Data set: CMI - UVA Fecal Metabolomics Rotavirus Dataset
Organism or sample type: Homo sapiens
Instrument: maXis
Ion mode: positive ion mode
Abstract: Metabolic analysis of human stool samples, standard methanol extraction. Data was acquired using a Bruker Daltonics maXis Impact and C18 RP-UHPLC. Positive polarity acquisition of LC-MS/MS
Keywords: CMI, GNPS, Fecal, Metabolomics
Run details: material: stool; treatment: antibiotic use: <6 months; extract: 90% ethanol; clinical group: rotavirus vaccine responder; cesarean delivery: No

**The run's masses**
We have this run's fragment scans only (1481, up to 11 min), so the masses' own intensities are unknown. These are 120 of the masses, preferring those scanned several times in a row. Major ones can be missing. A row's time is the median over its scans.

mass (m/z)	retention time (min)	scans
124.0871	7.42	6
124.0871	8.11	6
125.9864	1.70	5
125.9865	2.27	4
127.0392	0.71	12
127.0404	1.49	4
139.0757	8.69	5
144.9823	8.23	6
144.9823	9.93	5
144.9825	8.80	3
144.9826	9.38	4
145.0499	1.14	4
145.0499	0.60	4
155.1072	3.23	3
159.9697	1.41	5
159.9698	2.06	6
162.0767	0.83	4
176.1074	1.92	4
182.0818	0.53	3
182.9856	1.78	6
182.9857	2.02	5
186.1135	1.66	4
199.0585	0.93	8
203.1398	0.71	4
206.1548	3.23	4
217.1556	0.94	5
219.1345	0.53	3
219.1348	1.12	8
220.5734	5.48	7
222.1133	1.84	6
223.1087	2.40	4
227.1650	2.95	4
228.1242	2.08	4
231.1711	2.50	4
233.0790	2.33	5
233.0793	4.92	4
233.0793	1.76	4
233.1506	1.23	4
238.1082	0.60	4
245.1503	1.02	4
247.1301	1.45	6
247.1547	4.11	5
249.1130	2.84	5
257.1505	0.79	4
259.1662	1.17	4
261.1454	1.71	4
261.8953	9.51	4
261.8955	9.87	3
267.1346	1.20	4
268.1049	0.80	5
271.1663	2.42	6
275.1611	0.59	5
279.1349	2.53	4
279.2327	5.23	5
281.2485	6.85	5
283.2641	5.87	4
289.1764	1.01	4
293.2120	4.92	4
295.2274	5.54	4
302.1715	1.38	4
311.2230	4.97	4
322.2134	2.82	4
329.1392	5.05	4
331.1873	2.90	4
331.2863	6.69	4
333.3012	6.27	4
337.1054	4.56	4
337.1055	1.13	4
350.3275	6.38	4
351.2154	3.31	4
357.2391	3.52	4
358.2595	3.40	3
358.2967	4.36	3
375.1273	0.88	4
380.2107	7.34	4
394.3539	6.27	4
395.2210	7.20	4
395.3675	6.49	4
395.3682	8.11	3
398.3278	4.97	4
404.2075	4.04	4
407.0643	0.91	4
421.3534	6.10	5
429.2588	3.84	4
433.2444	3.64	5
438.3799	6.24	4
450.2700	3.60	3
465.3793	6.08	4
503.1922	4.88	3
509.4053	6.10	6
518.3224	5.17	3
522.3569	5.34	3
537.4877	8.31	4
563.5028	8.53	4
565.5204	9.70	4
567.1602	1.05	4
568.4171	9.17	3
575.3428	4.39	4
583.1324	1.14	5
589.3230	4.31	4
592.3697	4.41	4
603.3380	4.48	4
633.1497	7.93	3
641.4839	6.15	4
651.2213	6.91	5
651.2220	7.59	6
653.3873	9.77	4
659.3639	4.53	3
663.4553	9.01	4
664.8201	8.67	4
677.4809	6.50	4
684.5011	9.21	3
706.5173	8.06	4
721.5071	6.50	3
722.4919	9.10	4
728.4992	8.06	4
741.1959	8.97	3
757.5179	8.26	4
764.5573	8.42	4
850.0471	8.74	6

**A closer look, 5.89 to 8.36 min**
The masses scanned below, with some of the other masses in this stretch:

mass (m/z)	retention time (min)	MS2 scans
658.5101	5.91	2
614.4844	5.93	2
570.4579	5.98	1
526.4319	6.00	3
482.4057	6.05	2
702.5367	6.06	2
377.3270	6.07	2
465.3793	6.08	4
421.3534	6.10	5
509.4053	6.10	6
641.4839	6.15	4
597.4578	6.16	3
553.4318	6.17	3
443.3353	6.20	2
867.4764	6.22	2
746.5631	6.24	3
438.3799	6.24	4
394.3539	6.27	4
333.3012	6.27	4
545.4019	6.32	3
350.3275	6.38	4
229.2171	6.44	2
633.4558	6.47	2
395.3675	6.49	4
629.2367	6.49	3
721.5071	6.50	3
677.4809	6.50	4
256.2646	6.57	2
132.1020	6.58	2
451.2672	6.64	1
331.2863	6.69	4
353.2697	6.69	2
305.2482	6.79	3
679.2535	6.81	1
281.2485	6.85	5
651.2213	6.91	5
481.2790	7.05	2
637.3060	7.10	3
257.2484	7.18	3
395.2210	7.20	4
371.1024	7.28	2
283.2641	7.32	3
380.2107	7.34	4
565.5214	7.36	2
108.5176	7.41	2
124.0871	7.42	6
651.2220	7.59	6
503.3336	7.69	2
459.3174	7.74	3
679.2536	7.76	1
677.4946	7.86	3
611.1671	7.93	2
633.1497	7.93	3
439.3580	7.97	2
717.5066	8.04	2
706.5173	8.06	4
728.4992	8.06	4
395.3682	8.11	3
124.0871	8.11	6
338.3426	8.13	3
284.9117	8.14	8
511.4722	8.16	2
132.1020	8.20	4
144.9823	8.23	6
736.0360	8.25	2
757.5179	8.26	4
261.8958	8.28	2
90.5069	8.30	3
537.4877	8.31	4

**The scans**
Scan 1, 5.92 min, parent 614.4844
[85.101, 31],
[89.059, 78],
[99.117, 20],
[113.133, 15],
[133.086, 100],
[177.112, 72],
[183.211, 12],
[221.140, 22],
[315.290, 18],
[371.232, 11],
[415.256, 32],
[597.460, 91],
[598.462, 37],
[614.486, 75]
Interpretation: Composition C31H68NO10+; not identified further. Class: Organooxygen compounds.
Assigned peaks: m/z 614.486 C31H68NO10+ (precursor) | m/z 597.460 C31H65O10+ (loss of NH3) | m/z 415.256 C18H39O10+ | m/z 315.290 C19H39O3+ | m/z 221.140 C13H19NO2+• | m/z 183.211 C13H27+ | m/z 177.112 C8H17O4+ | m/z 133.086 C6H13O3+ | m/z 113.133 C8H17+ | m/z 99.117 C7H15+ | m/z 89.059 C4H9O2+ | m/z 85.101 C6H13+

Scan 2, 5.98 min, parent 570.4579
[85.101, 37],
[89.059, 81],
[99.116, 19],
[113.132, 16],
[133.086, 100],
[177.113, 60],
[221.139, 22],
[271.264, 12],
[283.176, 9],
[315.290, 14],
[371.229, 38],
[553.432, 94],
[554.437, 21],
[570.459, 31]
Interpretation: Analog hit: Polidocanol | CCCCCCCCCCCCOCCOCCOCCOCCOCCOCCOCCOCCOCCO | [M+NH4]+ | delta -30.0106 | -CH2O. Likely C29H60O9, observed as [M+NH4]+. The formula is firmer than the structure.
Assigned peaks: m/z 570.459 C29H64NO9+ (precursor) | m/z 553.432 C29H61O9+ (loss of NH3) | m/z 371.229 C16H35O9+ | m/z 283.176 C12H27O7+ | m/z 271.264 C17H35O2+ | m/z 221.139 C10H21O5+ | m/z 177.113 C8H17O4+ | m/z 133.086 C6H13O3+ | m/z 113.132 C8H17+ | m/z 99.116 C7H15+ | m/z 89.059 C4H9O2+ | m/z 85.101 C6H13+

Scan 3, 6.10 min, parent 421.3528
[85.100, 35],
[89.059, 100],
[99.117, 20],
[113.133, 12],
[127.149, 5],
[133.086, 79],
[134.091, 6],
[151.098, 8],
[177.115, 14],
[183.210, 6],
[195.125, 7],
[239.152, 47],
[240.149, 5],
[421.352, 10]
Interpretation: Ion C23H49O6+, likely [M+H]+ of C23H48O6; structure open. Class: Organooxygen compounds.
Candidates for C23H48O6 [M+H]+, with the chance of each: 0.46 2-[2-[2-[2-(2-tridecoxyethoxy)ethoxy]ethoxy]ethoxy]ethanol, CCCCCCCCCCCCCOCCOCCOCCOCCOCCO | 0.04 CC(C)CC(C)CC(C)CC(C)COCCOCCOCCOCCOCCO | 0.03 CC(C)CC(C)CCCC(C)CCOCCOCCOCCOCCOCCO | 0.47 something else
Assigned peaks: m/z 421.352 C23H49O6+ (precursor) | m/z 183.210 C13H27+ | m/z 151.098 C6H15O4+ | m/z 127.149 C9H19+ | m/z 113.133 C8H17+ | m/z 99.117 C7H15+

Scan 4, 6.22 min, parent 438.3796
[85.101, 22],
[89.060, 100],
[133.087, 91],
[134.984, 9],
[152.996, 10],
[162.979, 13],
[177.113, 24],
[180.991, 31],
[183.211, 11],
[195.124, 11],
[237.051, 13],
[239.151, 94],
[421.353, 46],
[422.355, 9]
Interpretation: Ion C23H52NO6+, likely [M+NH4]+ of C23H48O6; structure open. Class: Organooxygen compounds.
Assigned peaks: m/z 421.353 C23H49O6+ (loss of NH3) | m/z 183.211 C13H27+ | m/z 85.101 C6H13+

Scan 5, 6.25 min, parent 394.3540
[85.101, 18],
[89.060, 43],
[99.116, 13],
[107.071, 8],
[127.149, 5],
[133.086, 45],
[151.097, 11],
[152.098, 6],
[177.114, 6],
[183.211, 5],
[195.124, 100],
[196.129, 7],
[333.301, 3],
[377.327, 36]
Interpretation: Ion C21H48NO5+, likely [M+NH4]+ of C21H44O5; structure open. Class: Organooxygen compounds.
Assigned peaks: m/z 377.327 C21H45O5+ (loss of NH3) | m/z 195.124 C8H19O5+ | m/z 183.211 C13H27+ | m/z 151.097 C6H15O4+ | m/z 127.149 C9H19+ | m/z 107.071 C4H11O3+ | m/z 99.116 C7H15+ | m/z 85.101 C6H13+

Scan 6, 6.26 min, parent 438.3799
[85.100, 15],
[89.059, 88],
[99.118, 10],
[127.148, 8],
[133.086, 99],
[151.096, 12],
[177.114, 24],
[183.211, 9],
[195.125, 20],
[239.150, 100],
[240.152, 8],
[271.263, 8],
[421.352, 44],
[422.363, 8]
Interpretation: Ion C23H52NO6+, likely [M+NH4]+ of C23H48O6; structure open. Class: Organooxygen compounds.
Assigned peaks: m/z 421.352 C23H49O6+ (loss of NH3) | m/z 239.150 C10H23O6+ | m/z 183.211 C13H27+ | m/z 151.096 C6H15O4+ | m/z 127.148 C9H19+

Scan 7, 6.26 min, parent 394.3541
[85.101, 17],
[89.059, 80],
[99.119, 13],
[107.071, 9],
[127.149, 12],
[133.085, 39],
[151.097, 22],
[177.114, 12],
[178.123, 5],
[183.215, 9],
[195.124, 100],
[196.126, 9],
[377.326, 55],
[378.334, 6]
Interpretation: Ion C21H48NO5+, likely [M+NH4]+ of C21H44O5; structure open. Class: Organooxygen compounds.
Assigned peaks: m/z 377.326 C21H45O5+ (loss of NH3) | m/z 195.124 C8H19O5+ | m/z 151.097 C6H15O4+ | m/z 127.149 C9H19+ | m/z 107.071 C4H11O3+ | m/z 85.101 C6H13+

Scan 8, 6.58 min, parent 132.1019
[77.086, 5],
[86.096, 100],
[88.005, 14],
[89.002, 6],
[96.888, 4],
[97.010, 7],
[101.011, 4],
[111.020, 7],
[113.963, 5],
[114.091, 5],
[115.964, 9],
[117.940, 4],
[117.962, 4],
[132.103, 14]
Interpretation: Ion C6H14NO2+, likely [M+H]+ of C6H13NO2; structure open. Class: Carboxylic acids and derivatives.
Candidates for C6H13NO2 [M+H]+, with the chance of each: 0.13 Leucine, CC(C)CC(N)C(=O)O | 0.06 Isoleucine, CCC(C)C(N)C(=O)O | 0.04 Norleucine, CCCCC(N)C(=O)O | 0.77 something else
Assigned peaks: m/z 132.103 C6H14NO2+ (precursor) | m/z 114.091 C6H12NO+ (loss of H2O) | m/z 86.096 C5H12N+ (loss of CH2O2)

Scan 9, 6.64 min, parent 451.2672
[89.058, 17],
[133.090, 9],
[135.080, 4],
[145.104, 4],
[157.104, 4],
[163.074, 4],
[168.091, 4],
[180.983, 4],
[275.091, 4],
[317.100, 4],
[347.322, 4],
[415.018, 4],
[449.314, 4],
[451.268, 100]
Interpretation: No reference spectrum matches. Formula: undetermined.

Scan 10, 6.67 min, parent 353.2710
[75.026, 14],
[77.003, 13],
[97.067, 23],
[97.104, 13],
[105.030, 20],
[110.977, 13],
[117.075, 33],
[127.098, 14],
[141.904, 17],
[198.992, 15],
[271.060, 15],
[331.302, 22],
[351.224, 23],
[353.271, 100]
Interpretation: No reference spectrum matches. Formula: undetermined. By mass alone: 127.098 C5H11N4+.

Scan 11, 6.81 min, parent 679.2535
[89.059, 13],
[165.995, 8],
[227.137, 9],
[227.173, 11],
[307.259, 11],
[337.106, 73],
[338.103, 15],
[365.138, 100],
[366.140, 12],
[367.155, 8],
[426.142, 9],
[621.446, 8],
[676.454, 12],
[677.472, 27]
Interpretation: Tentative composition C36H35N6O8+.
Assigned peaks: m/z 426.142 C20H20N5O6+

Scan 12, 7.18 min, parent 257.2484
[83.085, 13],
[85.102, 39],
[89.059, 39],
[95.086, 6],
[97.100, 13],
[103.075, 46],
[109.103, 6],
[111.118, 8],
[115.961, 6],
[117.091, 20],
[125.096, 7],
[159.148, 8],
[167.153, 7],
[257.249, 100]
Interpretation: Composition C16H33O2+; not identified further. Class: Fatty Acyls.
Assigned peaks: m/z 257.249 C16H33O2+ (precursor) | m/z 125.096 C8H13O+ | m/z 117.091 C6H13O2+ | m/z 111.118 C8H15+ | m/z 103.075 C5H11O2+ | m/z 95.086 C7H11+ | m/z 85.102 C6H13+

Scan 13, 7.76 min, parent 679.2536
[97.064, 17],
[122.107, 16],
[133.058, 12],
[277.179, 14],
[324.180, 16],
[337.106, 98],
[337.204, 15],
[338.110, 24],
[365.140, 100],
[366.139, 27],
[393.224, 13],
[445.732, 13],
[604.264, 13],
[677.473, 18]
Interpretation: Tentative composition C36H35N6O8+.
Assigned peaks: m/z 366.139 C29H18+• | m/z 277.179 C17H25O3+

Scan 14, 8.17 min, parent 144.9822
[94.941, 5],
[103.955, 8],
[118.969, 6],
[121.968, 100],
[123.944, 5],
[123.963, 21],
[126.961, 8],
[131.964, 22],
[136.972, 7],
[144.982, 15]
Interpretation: Likely inorganic or metal-containing ion.

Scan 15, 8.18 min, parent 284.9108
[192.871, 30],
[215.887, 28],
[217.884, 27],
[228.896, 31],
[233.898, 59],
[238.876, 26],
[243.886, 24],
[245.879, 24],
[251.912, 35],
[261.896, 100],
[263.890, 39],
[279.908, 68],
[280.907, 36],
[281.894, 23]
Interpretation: Likely inorganic or metal-containing ion.

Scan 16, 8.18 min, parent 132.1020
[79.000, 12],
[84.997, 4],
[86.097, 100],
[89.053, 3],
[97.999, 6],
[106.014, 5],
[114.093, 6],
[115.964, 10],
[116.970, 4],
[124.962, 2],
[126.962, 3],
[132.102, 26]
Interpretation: [M+H]+ of C6H13NO2; a weak lead is Leucine, CC(C)CC(N)C(=O)O or something close to it. Class: Carboxylic acids and derivatives.
Assigned peaks: m/z 132.102 C6H14NO2+ (precursor) | m/z 86.097 C5H12N+ (loss of CH2O2)

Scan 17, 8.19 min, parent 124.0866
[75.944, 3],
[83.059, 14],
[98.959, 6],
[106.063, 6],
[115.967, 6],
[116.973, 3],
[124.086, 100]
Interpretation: Composition C6H10N3+; not identified further. A better scan would help confirm this.

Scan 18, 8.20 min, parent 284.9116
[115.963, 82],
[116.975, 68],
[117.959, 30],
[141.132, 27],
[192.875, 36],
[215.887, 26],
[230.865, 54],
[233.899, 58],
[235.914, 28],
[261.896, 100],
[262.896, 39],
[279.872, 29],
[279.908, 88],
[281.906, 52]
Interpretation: Likely inorganic or metal-containing ion.

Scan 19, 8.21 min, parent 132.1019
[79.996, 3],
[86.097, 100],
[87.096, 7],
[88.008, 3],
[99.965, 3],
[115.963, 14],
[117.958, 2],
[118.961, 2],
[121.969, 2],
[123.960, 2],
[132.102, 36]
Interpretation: [M+H]+ of C6H13NO2; a weak lead is Leucine, CC(C)CC(N)C(=O)O or something close to it. Class: Carboxylic acids and derivatives.
Assigned peaks: m/z 132.102 C6H14NO2+ (precursor) | m/z 86.097 C5H12N+ (loss of CH2O2)

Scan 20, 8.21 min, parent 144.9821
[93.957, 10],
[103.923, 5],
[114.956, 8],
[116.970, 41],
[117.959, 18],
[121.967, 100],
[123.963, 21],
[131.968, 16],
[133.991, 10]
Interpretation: Likely inorganic or metal-containing ion.

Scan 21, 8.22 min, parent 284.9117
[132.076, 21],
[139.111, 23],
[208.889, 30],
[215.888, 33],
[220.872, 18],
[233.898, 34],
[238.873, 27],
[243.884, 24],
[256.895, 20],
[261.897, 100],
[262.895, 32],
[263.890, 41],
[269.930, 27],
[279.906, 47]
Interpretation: Likely inorganic or metal-containing ion.

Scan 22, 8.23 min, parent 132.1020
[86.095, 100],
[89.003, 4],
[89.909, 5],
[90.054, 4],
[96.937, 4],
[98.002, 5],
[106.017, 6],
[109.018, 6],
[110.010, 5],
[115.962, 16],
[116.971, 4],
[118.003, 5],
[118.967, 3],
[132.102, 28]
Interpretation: Composition C6H14NO2+; not identified further. A better scan would help confirm this.

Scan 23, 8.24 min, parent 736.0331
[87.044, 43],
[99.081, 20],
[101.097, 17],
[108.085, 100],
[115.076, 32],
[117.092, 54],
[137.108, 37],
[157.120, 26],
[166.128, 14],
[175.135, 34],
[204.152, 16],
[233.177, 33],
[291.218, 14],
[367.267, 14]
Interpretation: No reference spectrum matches. Formula: undetermined. By mass alone: 137.108 C8H13N2+, 117.092 C6H13O2+, 115.076 C6H11O2+, 101.097 C6H13O+, 99.081 C6H11O+, 87.044 C4H7O2+.

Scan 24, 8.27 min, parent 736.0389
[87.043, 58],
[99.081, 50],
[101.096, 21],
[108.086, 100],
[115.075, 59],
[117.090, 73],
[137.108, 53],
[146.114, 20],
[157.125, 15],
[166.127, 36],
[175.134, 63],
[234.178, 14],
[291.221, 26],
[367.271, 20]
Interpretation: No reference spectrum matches. Formula: undetermined. By mass alone: 137.108 C8H13N2+.

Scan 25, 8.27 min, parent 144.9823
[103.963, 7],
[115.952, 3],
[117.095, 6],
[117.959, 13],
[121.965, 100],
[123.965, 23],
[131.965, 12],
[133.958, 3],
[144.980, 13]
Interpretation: Likely inorganic or metal-containing ion.

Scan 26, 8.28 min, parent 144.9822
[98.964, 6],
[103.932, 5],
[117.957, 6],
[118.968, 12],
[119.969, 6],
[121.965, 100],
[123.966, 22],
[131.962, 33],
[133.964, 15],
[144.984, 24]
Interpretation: Likely inorganic or metal-containing ion.

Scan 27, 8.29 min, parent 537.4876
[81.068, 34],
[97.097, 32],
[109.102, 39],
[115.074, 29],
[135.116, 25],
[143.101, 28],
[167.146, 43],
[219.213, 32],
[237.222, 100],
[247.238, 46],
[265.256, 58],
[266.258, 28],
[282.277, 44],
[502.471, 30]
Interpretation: Tentative composition C34H65O4+. Some main peaks are unassigned, so the spectrum may be mixed.

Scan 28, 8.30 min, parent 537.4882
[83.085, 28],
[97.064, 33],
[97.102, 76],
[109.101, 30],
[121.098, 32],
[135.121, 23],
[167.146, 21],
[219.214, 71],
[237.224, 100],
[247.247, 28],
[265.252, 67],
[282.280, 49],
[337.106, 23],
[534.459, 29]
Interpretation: Tentative composition C34H65O4+. Some main peaks are unassigned, so the spectrum may be mixed.

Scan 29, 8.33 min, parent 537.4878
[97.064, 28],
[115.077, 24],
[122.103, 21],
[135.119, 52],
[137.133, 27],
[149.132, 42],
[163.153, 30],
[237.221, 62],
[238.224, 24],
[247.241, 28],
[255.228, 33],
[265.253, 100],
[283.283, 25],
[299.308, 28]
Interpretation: Tentative composition C34H65O4+. Some main peaks are unassigned, so the spectrum may be mixed.

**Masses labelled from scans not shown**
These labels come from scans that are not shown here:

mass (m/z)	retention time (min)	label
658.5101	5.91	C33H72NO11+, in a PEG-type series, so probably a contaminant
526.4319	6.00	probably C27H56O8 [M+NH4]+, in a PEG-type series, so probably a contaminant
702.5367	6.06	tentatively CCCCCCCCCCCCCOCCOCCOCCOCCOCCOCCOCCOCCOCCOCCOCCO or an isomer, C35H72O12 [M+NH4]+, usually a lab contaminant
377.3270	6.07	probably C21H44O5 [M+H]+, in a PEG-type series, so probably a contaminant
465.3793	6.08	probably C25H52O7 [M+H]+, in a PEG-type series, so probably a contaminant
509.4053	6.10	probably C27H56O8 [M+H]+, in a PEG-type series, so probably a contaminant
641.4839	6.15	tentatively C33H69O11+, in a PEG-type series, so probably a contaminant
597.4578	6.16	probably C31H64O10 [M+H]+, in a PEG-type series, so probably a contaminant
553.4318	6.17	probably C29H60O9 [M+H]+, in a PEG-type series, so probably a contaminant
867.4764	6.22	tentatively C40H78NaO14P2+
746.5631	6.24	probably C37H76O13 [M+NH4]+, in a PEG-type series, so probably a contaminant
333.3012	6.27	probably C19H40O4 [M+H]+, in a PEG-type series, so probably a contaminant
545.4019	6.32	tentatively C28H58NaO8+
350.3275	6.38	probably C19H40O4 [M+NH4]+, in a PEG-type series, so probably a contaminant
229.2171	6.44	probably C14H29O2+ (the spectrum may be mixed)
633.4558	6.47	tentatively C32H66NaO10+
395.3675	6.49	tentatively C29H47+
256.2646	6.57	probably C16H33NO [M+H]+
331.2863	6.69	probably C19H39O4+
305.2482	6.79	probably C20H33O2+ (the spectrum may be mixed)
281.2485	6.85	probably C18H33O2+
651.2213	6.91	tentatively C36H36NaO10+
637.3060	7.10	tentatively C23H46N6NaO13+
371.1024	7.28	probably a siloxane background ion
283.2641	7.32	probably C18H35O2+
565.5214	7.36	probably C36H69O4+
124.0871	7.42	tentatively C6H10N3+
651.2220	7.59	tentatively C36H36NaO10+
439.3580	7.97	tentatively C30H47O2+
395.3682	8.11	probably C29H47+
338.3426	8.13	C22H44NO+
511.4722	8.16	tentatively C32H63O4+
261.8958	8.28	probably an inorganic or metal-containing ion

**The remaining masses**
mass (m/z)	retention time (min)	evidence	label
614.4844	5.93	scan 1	C31H68NO10+, in a PEG-type series, so probably a contaminant
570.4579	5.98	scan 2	probably C29H60O9 [M+NH4]+, in a PEG-type series, so probably a contaminant
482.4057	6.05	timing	probably [M+NH4]+ of the molecule that gives 465.3793 (C25H52O7), in a PEG-type series, so probably a contaminant
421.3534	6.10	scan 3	probably C23H48O6 [M+H]+, in a PEG-type series, so probably a contaminant
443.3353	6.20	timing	probably [M+Na]+ of the molecule that gives 438.3799 (C23H48O6), in a PEG-type series, so probably a contaminant
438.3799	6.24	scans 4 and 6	probably C23H48O6 [M+NH4]+, in a PEG-type series, so probably a contaminant
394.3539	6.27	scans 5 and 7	probably C21H44O5 [M+NH4]+, in a PEG-type series, so probably a contaminant
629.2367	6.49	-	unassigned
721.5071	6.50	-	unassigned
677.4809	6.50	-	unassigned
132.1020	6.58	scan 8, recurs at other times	probably C6H13NO2 [M+H]+ (perhaps background, or a peak's tail)
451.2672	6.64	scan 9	unassigned
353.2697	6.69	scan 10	unassigned
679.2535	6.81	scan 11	tentatively C36H35N6O8+
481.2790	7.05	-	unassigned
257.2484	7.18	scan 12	C16H33O2+
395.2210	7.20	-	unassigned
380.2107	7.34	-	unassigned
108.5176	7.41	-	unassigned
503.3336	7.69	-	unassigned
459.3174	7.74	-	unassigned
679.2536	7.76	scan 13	tentatively C36H35N6O8+
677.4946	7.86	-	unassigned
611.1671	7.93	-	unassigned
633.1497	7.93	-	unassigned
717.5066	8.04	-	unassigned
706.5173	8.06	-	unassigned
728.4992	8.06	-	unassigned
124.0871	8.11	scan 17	probably C6H10N3+
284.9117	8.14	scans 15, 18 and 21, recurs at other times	probably an inorganic or metal-containing ion (perhaps background, or a peak's tail)
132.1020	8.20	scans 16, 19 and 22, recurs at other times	tentatively Leucine or an isomer, C6H13NO2 [M+H]+ (perhaps background, or a peak's tail)
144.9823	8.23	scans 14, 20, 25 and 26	probably an inorganic or metal-containing ion
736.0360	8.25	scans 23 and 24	unassigned
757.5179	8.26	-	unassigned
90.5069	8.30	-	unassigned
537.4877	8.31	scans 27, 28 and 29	tentatively C34H65O4+ (the spectrum may be mixed)

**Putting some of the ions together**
- At 6.08 min, 2 masses probably come from one molecule, C25H52O7, in a PEG-type series, so probably a contaminant: 465.3793 [M+H]+ and 482.4057 [M+NH4]+.
- At 6.24 min, 2 masses probably come from one molecule, C23H48O6, in a PEG-type series, so probably a contaminant: 438.3799 [M+NH4]+ and 443.3353 [M+Na]+.